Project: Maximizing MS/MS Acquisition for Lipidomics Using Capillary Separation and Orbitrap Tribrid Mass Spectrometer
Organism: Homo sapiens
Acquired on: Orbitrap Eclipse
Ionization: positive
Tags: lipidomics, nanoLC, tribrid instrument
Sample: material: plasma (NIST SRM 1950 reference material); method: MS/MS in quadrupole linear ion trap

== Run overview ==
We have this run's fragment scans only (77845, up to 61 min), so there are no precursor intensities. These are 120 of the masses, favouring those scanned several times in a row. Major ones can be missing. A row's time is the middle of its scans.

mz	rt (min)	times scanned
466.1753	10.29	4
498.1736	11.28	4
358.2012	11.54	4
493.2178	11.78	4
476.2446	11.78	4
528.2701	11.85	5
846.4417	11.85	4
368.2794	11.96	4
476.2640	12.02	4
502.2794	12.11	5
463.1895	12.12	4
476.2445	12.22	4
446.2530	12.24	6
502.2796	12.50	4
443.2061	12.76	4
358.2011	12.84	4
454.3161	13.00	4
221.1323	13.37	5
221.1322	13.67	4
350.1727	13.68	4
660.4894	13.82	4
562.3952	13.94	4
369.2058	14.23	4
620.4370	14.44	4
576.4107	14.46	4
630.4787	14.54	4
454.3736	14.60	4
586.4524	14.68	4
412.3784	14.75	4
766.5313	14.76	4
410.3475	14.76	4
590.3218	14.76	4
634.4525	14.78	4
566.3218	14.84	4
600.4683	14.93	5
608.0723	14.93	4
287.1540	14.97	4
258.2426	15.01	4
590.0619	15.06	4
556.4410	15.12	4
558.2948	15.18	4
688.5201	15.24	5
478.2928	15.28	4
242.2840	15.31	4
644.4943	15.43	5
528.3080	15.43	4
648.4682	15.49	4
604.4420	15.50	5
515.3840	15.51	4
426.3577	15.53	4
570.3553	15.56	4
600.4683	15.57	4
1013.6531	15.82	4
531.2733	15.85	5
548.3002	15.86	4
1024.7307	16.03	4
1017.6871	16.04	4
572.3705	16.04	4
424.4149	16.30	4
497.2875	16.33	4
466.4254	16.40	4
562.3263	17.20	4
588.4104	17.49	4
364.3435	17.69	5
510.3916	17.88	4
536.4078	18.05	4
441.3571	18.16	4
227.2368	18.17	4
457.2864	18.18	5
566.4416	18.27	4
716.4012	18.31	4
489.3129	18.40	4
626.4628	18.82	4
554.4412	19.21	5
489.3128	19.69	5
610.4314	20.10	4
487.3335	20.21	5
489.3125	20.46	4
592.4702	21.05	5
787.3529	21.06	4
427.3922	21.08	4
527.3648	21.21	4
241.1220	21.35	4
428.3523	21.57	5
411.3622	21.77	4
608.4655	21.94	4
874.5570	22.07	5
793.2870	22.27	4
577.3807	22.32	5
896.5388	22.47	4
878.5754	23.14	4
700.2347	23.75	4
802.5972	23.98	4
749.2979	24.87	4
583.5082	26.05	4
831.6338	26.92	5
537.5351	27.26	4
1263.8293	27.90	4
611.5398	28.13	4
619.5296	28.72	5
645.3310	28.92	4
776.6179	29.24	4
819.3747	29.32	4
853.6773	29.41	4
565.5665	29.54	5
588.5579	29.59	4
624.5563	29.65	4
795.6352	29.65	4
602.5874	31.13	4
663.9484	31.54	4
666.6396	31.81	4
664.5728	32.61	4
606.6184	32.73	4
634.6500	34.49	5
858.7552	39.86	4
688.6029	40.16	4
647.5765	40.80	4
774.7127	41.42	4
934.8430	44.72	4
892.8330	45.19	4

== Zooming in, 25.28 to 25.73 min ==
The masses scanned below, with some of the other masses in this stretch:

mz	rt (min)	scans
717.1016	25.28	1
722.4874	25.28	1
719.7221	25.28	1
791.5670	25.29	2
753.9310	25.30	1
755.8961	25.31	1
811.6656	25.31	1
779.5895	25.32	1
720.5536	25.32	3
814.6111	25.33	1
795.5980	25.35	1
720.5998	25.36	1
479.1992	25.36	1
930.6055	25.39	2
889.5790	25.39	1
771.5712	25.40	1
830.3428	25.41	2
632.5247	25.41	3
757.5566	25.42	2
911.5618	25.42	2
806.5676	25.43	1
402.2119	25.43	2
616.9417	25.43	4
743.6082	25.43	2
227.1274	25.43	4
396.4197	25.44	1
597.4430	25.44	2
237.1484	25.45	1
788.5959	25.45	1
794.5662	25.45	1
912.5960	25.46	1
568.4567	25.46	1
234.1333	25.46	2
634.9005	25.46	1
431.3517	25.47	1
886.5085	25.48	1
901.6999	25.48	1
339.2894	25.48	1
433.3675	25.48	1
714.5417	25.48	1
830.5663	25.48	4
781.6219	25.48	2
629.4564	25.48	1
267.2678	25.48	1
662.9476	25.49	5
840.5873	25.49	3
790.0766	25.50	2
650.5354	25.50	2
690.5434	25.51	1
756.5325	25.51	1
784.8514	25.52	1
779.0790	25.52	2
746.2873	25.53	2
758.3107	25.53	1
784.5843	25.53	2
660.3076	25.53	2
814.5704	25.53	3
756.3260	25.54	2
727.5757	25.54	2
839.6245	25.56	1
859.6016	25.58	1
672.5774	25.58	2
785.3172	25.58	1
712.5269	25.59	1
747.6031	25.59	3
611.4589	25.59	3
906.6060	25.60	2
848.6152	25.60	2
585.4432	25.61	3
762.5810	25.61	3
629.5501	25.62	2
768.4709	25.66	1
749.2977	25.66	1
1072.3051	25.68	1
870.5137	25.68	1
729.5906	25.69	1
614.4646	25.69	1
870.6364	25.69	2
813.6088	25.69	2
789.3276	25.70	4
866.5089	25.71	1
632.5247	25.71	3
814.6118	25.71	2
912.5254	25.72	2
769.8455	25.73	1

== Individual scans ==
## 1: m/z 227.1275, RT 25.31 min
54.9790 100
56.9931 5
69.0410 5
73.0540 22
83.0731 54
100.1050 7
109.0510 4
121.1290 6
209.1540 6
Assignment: Best ion formula, uncertain: C12H19O4+. A better scan would help confirm this. Some main peaks are unassigned, so the spectrum may be mixed.

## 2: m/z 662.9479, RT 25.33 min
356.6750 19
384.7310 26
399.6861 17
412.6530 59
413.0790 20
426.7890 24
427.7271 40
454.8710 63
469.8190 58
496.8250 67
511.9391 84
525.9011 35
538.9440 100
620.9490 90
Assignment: Likely inorganic or metal-containing ion. (p = 0.65)

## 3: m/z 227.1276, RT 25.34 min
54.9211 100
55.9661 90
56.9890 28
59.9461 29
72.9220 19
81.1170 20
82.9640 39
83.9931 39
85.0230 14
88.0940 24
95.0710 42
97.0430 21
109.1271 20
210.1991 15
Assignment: The ion is C12H19O4+. A better scan would help confirm this. Some main peaks are unassigned, so the spectrum may be mixed.

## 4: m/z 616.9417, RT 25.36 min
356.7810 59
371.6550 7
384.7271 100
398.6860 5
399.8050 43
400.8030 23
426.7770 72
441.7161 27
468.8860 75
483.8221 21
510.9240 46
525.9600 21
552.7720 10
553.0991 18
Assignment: Likely inorganic or metal-containing ion. (p = 0.65)

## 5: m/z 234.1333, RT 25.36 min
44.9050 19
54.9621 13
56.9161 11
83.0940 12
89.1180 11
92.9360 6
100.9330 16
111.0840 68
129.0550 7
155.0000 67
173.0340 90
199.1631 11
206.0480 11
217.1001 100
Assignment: Best ion formula, uncertain: C10H20NO5+. A better scan would help confirm this. Some main peaks are unassigned, so the spectrum may be mixed.

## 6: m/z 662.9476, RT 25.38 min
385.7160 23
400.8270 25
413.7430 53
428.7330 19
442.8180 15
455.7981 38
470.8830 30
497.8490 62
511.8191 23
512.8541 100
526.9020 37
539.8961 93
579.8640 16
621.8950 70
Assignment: Likely inorganic or metal-containing ion. (p = 0.65)

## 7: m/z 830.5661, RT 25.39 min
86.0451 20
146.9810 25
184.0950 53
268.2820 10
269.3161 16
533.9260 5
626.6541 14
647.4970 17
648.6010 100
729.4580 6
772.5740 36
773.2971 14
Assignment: Best ion formula, uncertain: C46H82NNaO8P+.

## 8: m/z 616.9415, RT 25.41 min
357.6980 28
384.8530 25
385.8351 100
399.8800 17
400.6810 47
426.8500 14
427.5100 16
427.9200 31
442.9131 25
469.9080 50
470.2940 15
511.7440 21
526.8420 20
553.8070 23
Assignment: Likely inorganic or metal-containing ion. (p = 0.65)

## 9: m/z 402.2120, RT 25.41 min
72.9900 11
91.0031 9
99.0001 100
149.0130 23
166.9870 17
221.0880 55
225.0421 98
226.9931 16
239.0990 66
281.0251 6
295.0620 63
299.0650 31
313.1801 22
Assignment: Likely siloxane background ion. A better scan would help confirm this. (p = 0.93)

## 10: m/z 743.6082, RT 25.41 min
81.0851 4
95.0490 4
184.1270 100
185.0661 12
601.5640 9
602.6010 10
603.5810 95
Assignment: Best ion formula, uncertain: C42H84N2O6P+. A better scan would help confirm this. Some main peaks are unassigned, so the spectrum may be mixed.

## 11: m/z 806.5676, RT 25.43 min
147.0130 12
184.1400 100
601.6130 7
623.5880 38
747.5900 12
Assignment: Best ion formula, uncertain: C44H82NNaO8P+. Some main peaks are unassigned, so the spectrum may be mixed.

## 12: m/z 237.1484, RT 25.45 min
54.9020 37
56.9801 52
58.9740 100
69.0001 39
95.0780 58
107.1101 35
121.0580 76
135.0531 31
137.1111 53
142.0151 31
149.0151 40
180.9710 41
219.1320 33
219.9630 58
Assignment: Best ion formula, uncertain: C14H21O3+. Some main peaks are unassigned, so the spectrum may be mixed.

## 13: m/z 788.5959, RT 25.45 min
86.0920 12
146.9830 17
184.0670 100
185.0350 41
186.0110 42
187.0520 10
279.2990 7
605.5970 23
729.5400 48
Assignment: Best ion formula, uncertain: C47H83NO6P+.

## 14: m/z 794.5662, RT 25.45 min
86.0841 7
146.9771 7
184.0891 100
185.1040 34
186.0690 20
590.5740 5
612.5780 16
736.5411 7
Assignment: Best ion formula, uncertain: C45H81NO8P+. A better scan would help confirm this. (p = 0.71)

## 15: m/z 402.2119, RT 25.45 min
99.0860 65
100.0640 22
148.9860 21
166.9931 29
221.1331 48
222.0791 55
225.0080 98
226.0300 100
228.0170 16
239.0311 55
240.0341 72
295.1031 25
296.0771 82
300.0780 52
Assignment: Likely siloxane background ion. A better scan would help confirm this. (p = 0.93)

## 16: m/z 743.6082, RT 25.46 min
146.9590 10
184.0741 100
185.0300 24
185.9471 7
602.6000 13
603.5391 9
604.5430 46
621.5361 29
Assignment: SM 37:2;O2, C42H83N2O6P, [M+H]+; sphingomyelin by its class-specific fragments. Only the total of carbons and double bonds is known.
Assigned peaks: 621.5361 C39H74O3P+ (C3H10N2O3 lost); 604.5430 C35H75NO4P+ (C7H9NO2 lost); 146.9590 C2N2O4P+

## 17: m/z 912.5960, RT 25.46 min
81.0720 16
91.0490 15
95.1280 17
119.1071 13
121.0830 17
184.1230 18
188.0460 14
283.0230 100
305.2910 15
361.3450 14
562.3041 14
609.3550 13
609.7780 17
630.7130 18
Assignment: Not annotated.

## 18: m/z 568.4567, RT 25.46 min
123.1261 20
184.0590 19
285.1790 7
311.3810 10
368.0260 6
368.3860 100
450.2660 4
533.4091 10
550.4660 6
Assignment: Best ion formula, uncertain: C33H62NO6+.

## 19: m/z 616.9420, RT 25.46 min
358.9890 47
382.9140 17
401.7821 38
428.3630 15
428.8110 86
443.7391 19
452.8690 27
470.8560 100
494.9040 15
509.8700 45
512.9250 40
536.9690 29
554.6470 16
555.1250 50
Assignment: Likely inorganic or metal-containing ion. (p = 0.65)

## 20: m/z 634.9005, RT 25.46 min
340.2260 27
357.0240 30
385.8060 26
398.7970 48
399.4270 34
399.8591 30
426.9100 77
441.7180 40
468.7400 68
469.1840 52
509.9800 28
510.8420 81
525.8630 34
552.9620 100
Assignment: Likely inorganic or metal-containing ion. (p = 0.65)

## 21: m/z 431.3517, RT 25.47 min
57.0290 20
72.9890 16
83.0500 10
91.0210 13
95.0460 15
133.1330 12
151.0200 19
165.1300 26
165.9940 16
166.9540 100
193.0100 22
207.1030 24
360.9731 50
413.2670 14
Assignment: No annotation.

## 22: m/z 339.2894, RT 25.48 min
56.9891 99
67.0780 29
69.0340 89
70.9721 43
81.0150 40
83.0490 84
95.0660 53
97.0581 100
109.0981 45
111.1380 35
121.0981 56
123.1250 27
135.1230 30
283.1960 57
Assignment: Best ion formula, uncertain: C21H39O3+. Some main peaks are unassigned, so the spectrum may be mixed.

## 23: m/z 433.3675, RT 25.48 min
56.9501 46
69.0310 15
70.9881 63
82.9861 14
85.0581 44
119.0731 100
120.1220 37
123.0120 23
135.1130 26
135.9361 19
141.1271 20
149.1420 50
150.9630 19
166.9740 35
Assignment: Unknown.

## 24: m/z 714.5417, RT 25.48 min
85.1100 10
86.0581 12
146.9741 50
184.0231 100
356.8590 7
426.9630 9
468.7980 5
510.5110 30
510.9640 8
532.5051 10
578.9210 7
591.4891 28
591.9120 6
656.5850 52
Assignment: Best ion formula, uncertain: C38H78NNaO7P+. Another ion of the same compound would help confirm this.

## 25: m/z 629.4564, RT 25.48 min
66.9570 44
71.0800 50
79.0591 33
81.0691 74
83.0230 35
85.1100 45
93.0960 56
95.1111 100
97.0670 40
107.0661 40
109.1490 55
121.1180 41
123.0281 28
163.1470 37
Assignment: Not annotated.

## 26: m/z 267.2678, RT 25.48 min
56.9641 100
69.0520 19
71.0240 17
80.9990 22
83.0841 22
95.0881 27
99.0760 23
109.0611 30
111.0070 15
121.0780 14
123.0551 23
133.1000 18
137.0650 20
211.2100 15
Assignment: Not annotated.

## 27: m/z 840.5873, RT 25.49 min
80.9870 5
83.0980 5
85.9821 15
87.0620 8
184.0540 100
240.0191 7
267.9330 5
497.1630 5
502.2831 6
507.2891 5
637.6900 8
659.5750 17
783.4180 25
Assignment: Best ion formula, uncertain: C48H84NNaO7P+. Another ion of the same compound would help confirm this.

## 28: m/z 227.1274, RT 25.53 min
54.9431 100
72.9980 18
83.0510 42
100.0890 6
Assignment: Best ion formula, uncertain: C12H19O4+. A better scan would help confirm this. Some main peaks are unassigned, so the spectrum may be mixed.

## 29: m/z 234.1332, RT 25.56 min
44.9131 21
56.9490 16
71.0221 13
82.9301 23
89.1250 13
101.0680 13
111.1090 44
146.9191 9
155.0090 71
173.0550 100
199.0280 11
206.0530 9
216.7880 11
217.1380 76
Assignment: No annotation.

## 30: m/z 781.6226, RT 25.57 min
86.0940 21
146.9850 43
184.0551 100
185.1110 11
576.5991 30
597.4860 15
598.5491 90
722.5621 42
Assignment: Best ion formula, uncertain: C45H86N2O6P+.

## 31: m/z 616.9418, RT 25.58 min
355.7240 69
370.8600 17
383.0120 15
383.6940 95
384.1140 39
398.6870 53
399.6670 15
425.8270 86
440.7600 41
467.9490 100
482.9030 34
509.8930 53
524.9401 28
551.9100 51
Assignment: Likely inorganic or metal-containing ion. (p = 0.65)

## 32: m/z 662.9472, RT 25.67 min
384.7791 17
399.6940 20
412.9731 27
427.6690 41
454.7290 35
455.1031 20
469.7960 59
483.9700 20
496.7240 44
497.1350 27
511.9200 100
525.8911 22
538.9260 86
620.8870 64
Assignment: Likely inorganic or metal-containing ion. (p = 0.65)

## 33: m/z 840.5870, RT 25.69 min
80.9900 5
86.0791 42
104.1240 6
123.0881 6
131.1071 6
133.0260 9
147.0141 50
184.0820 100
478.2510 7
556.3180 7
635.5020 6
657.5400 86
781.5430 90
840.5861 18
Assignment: Best ion formula, uncertain: C48H84NNaO7P+. Another ion of the same compound would help confirm this.

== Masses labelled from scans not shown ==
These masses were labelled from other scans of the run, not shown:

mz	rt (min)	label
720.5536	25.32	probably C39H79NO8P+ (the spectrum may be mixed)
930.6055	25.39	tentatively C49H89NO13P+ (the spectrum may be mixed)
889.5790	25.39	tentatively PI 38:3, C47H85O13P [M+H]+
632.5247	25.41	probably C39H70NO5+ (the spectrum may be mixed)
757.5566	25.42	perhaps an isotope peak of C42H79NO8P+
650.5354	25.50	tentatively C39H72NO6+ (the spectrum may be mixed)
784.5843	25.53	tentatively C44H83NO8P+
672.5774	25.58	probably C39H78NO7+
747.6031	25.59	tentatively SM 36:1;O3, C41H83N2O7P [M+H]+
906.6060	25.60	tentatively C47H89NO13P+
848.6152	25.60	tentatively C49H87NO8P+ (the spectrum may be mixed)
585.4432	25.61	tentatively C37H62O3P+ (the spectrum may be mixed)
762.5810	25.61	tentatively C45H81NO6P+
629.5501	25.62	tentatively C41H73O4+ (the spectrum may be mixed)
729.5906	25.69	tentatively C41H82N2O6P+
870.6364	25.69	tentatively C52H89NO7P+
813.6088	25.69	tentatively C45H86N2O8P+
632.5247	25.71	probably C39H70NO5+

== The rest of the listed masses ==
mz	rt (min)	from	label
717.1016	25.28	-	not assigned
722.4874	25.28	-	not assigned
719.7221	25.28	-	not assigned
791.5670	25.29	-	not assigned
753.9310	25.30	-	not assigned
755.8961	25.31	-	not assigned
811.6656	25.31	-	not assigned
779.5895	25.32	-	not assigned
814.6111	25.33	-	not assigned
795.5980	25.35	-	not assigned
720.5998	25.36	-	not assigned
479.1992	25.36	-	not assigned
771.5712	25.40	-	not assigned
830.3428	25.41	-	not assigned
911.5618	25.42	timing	probably [M+Na]+ of the molecule that gives 889.5790 (tentatively PI 38:3)
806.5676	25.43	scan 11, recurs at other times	tentatively C44H82NNaO8P+ (the spectrum may be mixed) (perhaps background, or a peak's tail)
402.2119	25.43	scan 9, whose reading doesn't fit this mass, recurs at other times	not assigned (perhaps background, or a peak's tail)
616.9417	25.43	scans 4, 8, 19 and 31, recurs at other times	probably an inorganic or metal-containing ion (perhaps background, or a peak's tail)
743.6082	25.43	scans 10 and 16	SM 37:2;O2, C42H83N2O6P [M+H]+
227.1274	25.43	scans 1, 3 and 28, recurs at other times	tentatively C12H19O4+ (the spectrum may be mixed) (perhaps background, or a peak's tail)
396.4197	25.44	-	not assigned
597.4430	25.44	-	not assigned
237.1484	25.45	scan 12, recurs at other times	tentatively C14H21O3+ (the spectrum may be mixed) (perhaps background, or a peak's tail)
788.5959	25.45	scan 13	tentatively C47H83NO6P+
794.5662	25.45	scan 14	tentatively C45H81NO8P+
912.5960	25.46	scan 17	not assigned
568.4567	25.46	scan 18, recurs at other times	tentatively C33H62NO6+ (perhaps background, or a peak's tail)
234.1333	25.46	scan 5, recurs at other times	tentatively C10H20NO5+ (the spectrum may be mixed) (perhaps background, or a peak's tail)
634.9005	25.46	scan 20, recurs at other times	probably an inorganic or metal-containing ion (perhaps background, or a peak's tail)
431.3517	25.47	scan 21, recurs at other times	not assigned (perhaps background, or a peak's tail)
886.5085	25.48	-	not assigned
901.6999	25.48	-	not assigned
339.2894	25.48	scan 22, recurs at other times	tentatively C21H39O3+ (the spectrum may be mixed) (perhaps background, or a peak's tail)
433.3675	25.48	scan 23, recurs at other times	not assigned (perhaps background, or a peak's tail)
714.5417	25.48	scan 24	tentatively C38H78NNaO7P+
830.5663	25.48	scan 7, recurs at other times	tentatively C46H82NNaO8P+ (perhaps background, or a peak's tail)
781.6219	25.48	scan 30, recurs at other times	tentatively C45H86N2O6P+ (perhaps background, or a peak's tail)
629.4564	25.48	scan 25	not assigned
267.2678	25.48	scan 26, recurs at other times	not assigned (perhaps background, or a peak's tail)
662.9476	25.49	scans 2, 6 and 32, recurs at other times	probably an inorganic or metal-containing ion (perhaps background, or a peak's tail)
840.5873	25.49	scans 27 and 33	tentatively C48H84NNaO7P+
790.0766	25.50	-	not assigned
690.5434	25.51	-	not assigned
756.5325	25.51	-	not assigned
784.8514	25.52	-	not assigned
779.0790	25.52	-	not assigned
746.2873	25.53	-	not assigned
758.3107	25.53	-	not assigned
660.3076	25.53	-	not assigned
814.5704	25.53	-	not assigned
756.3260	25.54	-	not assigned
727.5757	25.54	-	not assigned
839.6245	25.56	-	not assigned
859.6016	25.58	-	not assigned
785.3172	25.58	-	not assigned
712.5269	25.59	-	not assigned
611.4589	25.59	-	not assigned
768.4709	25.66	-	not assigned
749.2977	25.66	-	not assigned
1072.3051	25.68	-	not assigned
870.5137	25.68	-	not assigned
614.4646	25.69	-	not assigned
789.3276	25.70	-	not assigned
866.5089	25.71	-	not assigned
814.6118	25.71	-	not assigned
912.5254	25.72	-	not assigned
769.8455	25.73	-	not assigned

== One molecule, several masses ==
- At 25.39 min, 2 masses probably come from one molecule, tentatively PI 38:3 (C47H85O13P): 889.5790 [M+H]+ and 911.5618 [M+Na]+.